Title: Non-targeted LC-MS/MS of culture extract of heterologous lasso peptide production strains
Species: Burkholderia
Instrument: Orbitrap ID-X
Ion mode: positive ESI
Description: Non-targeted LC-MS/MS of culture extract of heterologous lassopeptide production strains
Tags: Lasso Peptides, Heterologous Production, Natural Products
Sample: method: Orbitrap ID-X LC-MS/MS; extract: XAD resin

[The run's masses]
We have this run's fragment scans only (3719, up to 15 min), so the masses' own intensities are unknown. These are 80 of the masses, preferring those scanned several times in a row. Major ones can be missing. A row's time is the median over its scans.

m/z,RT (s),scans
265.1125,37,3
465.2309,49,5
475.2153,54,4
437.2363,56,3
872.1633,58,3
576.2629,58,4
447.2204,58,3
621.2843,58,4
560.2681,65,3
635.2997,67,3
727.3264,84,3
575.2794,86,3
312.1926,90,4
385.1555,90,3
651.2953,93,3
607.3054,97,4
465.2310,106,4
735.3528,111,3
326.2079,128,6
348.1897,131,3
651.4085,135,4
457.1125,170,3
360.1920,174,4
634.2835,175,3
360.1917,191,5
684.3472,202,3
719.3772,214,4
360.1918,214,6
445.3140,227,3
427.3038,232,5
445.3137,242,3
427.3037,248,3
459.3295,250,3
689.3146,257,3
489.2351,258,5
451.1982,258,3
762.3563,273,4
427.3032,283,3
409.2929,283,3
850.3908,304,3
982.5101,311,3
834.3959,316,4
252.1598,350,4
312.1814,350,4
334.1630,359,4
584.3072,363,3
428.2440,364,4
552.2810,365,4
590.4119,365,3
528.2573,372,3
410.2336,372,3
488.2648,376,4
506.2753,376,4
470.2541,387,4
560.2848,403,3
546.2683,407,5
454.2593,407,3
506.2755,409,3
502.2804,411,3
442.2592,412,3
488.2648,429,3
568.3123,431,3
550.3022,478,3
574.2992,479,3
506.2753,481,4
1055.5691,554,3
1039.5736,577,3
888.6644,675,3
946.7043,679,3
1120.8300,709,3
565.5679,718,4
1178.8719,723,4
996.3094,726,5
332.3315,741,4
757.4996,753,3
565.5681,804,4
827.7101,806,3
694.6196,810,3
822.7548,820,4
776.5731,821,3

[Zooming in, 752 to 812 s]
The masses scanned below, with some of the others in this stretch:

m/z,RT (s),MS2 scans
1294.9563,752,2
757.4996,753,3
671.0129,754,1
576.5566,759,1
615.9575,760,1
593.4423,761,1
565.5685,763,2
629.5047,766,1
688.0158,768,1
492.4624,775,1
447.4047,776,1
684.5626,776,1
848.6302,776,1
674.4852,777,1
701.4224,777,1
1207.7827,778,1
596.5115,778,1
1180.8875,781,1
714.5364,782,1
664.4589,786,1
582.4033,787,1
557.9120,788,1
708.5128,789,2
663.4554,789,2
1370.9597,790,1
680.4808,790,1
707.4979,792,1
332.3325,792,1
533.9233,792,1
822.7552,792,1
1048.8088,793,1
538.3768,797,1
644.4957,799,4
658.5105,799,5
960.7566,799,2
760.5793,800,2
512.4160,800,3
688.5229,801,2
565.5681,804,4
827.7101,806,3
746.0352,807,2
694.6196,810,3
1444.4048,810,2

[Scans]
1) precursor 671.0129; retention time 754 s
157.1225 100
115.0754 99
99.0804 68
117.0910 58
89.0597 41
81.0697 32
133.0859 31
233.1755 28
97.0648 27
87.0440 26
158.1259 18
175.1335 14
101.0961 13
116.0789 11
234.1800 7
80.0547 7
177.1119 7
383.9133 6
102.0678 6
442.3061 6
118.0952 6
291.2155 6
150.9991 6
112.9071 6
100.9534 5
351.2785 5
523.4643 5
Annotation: Tentative formulas, best first: C15H21N4O22P2+, score 0.10. Small ions: 157.1225 C9H17O2+, 117.0910 C6H13O2+, 115.0754 C6H11O2+, 101.0961 C6H13O+, 99.0804 C6H11O+, 97.0648 C6H9O+, 89.0597 C4H9O2+, 87.0440 C4H7O2+, 81.0697 C6H9+.

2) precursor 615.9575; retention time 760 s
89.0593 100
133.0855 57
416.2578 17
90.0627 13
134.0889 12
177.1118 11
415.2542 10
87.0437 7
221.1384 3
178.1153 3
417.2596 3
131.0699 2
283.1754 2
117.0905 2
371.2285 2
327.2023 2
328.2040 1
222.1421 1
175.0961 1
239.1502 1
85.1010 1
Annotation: Small ions: 89.0593 C4H9O2+, 87.0437 C4H7O2+.

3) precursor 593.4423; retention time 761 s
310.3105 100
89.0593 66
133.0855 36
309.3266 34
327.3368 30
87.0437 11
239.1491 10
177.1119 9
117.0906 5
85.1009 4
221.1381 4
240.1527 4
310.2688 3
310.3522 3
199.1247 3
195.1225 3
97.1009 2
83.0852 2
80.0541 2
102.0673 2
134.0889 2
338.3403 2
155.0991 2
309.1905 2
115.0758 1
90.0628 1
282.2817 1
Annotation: Small ions: 89.0593 C4H9O2+, 87.0437 C4H7O2+.

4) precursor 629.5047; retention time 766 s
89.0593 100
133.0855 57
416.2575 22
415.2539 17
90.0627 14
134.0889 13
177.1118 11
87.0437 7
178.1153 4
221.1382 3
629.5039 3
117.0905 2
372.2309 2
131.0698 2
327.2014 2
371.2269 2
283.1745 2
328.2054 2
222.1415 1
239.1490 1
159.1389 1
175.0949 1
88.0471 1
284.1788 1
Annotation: Tentatively CCCCCCCCCCCCCCOCCOCCOCCOCCOCCOCCOCCOCCOCCO or a related isomer (C32H66O10, [M+NH4]+). Estimated probability 0.58. Class: Organooxygen compounds. What was isolated is the M+1 isotope of that ion.

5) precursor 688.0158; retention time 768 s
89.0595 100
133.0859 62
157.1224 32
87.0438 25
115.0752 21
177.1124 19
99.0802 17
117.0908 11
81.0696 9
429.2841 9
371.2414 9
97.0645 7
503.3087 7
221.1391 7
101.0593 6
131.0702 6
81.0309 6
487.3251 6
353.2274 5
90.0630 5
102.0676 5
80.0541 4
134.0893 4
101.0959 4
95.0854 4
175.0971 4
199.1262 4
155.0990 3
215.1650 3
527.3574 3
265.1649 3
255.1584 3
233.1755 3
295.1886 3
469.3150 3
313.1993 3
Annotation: Small ions: 157.1224 C9H17O2+, 131.0702 C6H11O3+, 117.0908 C6H13O2+, 115.0752 C6H11O2+, 99.0802 C6H11O+, 89.0595 C4H9O2+, 87.0438 C4H7O2+, 81.0696 C6H9+.

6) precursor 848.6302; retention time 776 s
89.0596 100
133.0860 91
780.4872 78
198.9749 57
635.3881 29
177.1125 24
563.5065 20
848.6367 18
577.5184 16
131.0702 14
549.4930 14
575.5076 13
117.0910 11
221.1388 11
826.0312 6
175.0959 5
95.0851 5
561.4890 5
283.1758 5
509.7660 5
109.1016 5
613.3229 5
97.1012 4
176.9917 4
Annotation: Reads as siloxane background ion. This scan alone may not settle the call. Estimated probability 0.93.

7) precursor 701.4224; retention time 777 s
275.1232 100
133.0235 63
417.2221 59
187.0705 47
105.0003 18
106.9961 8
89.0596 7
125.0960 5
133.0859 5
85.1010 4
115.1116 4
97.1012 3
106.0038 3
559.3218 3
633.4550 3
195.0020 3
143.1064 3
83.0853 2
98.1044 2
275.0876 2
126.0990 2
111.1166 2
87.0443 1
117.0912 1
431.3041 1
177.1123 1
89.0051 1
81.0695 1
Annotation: Small ions: 125.0960 C8H13O+, 89.0596 C4H9O2+.

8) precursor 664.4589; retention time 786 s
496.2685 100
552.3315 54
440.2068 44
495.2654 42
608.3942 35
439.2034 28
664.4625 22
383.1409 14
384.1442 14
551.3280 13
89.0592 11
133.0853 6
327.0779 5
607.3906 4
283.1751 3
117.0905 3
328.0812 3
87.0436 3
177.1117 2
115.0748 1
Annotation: Tentative composition C42H64O4P+. What was isolated is the M+1 isotope of that ion.

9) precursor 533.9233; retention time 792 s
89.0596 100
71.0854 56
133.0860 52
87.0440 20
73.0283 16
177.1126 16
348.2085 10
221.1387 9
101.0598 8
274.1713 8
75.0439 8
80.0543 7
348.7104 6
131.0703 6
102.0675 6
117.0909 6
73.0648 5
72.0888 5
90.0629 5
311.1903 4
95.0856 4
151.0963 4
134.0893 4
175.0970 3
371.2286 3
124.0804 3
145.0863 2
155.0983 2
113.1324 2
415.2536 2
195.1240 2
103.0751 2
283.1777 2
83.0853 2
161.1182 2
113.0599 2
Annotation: Small ions: 131.0703 C6H11O3+, 117.0909 C6H13O2+, 101.0598 C5H9O2+, 89.0596 C4H9O2+, 87.0440 C4H7O2+, 75.0439 C3H7O2+, 73.0648 C4H9O+, 73.0283 C3H5O2+, 71.0854 C5H11+.

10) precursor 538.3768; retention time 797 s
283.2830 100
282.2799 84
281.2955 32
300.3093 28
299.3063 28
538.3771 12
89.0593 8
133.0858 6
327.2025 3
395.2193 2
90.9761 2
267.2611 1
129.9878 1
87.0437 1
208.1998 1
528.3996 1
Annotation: Small ions: 89.0593 C4H9O2+.

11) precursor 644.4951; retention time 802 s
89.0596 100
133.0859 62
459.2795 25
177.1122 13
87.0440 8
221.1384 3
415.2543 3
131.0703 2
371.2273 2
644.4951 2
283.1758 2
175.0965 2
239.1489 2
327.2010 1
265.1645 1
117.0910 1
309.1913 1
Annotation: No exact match. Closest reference: Polidocanol, CCCCCCCCCCCCOCCOCCOCCOCCOCCOCCOCCOCCOCCO ([M+NH4]+ 600.4681), shifted by +44.0262 (+C2H4O). Formula C32H66O11, [M+NH4]+. The link is tentative.
Peak formulas, by exact mass:
87.0440 C4H7O2+
89.0596 C4H9O2+
117.0910 C6H13O2+
131.0703 C6H11O3+
175.0965 C8H15O4+
177.1122 C8H17O4+
221.1384 C10H21O5+
239.1489 C10H23O6+
265.1645 C12H25O6+
283.1758 C12H27O7+
309.1913 C14H29O7+
327.2010 C14H31O8+
371.2273 C16H35O9+
415.2543 C18H39O10+
459.2795 C20H43O11+
644.4951 precursor

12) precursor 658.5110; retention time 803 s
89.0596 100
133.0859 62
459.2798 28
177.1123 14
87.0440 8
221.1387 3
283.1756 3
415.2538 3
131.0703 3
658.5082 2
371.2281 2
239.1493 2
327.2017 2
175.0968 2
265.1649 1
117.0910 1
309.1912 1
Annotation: Ion C33H72NO11+, likely [M+NH4]+ of C33H68O11; structure open. Estimated probability 0.78. Class: Organooxygen compounds.
Possible structures for C33H68O11 [M+NH4]+ (probability):
C13-Alcohol-10-ethoxylate, CCCCCCCCCCCCCOCCOCCOCCOCCOCCOCCOCCOCCOCCOCCO 0.23
CCCCCCCCCCCC(C)OCCOCCOCCOCCOCCOCCOCCOCCOCCOCCO 0.20
CC(C)CCCCCCCCCCOCCOCCOCCOCCOCCOCCOCCOCCOCCOCCO 0.05
not listed 0.52
Peak formulas, by exact mass:
87.0440 C4H7O2+
89.0596 C4H9O2+
177.1123 C8H17O4+
459.2798 C20H43O11+
658.5082 precursor

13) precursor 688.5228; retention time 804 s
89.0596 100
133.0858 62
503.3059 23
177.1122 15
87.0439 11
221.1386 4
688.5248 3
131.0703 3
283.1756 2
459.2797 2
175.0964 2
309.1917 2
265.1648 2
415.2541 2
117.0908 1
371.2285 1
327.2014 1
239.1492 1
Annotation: Level 3: related to the [M+NH4]+ ion of Polidocanol, CCCCCCCCCCCCOCCOCCOCCOCCOCCOCCOCCOCCOCCO, with +C4H8O2 (+88.0524 Da). So [M+NH4]+ of C34H70O12. The scaffold is a hypothesis.
Peak formulas, by exact mass:
87.0439 C4H7O2+
89.0596 C4H9O2+
117.0908 C6H13O2+
131.0703 C6H11O3+
175.0964 C8H15O4+
177.1122 C8H17O4+
221.1386 C10H21O5+
239.1492 C10H23O6+
265.1648 C12H25O6+
283.1756 C12H27O7+
309.1917 C14H29O7+
327.2014 C14H31O8+
371.2285 C16H35O9+
415.2541 C18H39O10+
503.3059 C22H47O12+
688.5248 precursor

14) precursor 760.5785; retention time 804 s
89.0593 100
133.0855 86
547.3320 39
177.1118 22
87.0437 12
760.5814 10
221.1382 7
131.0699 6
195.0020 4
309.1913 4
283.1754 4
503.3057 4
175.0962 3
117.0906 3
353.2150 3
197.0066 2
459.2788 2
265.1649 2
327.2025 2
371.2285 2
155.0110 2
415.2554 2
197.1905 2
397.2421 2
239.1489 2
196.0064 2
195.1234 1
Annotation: Ion C38H82NO13+, likely [M+NH4]+ of C38H78O13; structure open. Estimated probability 0.81. Class: Organooxygen compounds.
Possible structures for C38H78O13 [M+NH4]+ (probability):
CCCCCCCCCCCCCCOCCOCCOCCOCCOCCOCCOCCOCCOCCOCCOCCOCCO 0.36
CCCCCCCCCCCCC(C)OCCOCCOCCOCCOCCOCCOCCOCCOCCOCCOCCOCCO (in silico) 0.03
not listed 0.61
Peak formulas, by exact mass:
87.0437 C4H7O2+
89.0593 C4H9O2+
131.0699 C6H11O3+
177.1118 C8H17O4+
221.1382 C10H21O5+
309.1913 C14H29O7+
547.3320 C24H51O13+
760.5814 precursor

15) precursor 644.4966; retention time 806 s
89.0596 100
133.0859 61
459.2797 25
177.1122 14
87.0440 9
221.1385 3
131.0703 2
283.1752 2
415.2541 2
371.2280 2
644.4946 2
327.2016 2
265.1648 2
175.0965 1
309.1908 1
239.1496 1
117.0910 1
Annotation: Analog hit: Polidocanol | CCCCCCCCCCCCOCCOCCOCCOCCOCCOCCOCCOCCOCCO | [M+NH4]+ | delta +44.0262 | +C2H4O. That gives C32H66O11 ([M+NH4]+). Treat the relationship as a lead only.
Peak formulas, by exact mass:
87.0440 C4H7O2+
89.0596 C4H9O2+
117.0910 C6H13O2+
131.0703 C6H11O3+
175.0965 C8H15O4+
177.1122 C8H17O4+
221.1385 C10H21O5+
239.1496 C10H23O6+
265.1648 C12H25O6+
283.1752 C12H27O7+
309.1908 C14H29O7+
327.2016 C14H31O8+
371.2280 C16H35O9+
415.2541 C18H39O10+
459.2797 C20H43O11+
644.4946 precursor

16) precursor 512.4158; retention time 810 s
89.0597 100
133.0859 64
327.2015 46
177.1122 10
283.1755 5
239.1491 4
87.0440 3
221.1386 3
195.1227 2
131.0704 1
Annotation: Ion C26H58NO8+, likely [M+NH4]+ of C26H54O8; structure open. Estimated probability 0.96. Class: Organooxygen compounds.
Peak formulas, by exact mass:
89.0597 C4H9O2+
177.1122 C8H17O4+
239.1491 C10H23O6+
283.1755 C12H27O7+
327.2015 C14H31O8+

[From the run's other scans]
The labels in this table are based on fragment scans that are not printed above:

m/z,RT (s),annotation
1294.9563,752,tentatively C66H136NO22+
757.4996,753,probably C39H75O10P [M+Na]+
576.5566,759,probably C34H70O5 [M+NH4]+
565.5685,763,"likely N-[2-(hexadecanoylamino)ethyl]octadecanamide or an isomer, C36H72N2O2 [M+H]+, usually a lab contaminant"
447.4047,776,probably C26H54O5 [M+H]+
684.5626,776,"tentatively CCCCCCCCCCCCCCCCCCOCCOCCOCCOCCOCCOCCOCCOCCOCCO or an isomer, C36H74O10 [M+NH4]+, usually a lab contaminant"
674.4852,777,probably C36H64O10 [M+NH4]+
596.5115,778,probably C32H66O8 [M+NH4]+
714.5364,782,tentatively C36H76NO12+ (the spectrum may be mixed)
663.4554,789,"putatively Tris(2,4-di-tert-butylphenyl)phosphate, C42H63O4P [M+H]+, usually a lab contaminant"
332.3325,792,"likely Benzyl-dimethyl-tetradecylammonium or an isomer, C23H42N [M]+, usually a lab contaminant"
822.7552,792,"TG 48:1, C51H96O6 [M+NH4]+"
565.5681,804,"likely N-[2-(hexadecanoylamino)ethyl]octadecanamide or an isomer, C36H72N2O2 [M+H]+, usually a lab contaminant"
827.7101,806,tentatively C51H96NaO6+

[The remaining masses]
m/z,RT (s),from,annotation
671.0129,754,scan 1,unlabelled
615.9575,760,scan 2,unlabelled
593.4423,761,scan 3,unlabelled
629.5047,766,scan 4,perhaps an isotope peak of C32H70NO10+
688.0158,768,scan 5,unlabelled
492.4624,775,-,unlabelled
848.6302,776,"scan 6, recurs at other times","probably a siloxane background ion (perhaps background, or a peak's tail)"
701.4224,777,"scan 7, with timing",probably [M+2Na-H]+ of the molecule that gives 674.4852 (C36H64O10)
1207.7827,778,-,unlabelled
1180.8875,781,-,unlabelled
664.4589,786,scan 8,perhaps an isotope peak of C42H64O4P+
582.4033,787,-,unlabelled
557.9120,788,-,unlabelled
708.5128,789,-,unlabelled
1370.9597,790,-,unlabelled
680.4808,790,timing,"probably [M+NH4]+ of the molecule that gives 663.4554 (putatively Tris(2,4-di-tert-butylphenyl)phosphate), usually a lab contaminant"
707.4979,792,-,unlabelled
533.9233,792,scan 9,unlabelled
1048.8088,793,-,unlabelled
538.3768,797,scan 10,unlabelled
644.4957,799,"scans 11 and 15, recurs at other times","probably C32H66O11 [M+NH4]+ (perhaps background, or a peak's tail)"
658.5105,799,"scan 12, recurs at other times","probably C33H68O11 [M+NH4]+ (perhaps background, or a peak's tail)"
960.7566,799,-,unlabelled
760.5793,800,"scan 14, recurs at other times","probably C38H78O13 [M+NH4]+ (perhaps background, or a peak's tail)"
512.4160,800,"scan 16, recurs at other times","probably C26H54O8 [M+NH4]+ (perhaps background, or a peak's tail)"
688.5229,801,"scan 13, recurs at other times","probably C34H70O12 [M+NH4]+ (perhaps background, or a peak's tail)"
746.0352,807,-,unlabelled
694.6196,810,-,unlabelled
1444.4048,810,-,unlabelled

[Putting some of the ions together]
- At 777 s, 2 masses probably come from one molecule, C36H64O10: 674.4852 [M+NH4]+ and 701.4224 [M+2Na-H]+.
- At 789 s, 2 masses probably come from one molecule, putatively Tris(2,4-di-tert-butylphenyl)phosphate (C42H63O4P), usually a lab contaminant: 663.4554 [M+H]+ and 680.4808 [M+NH4]+.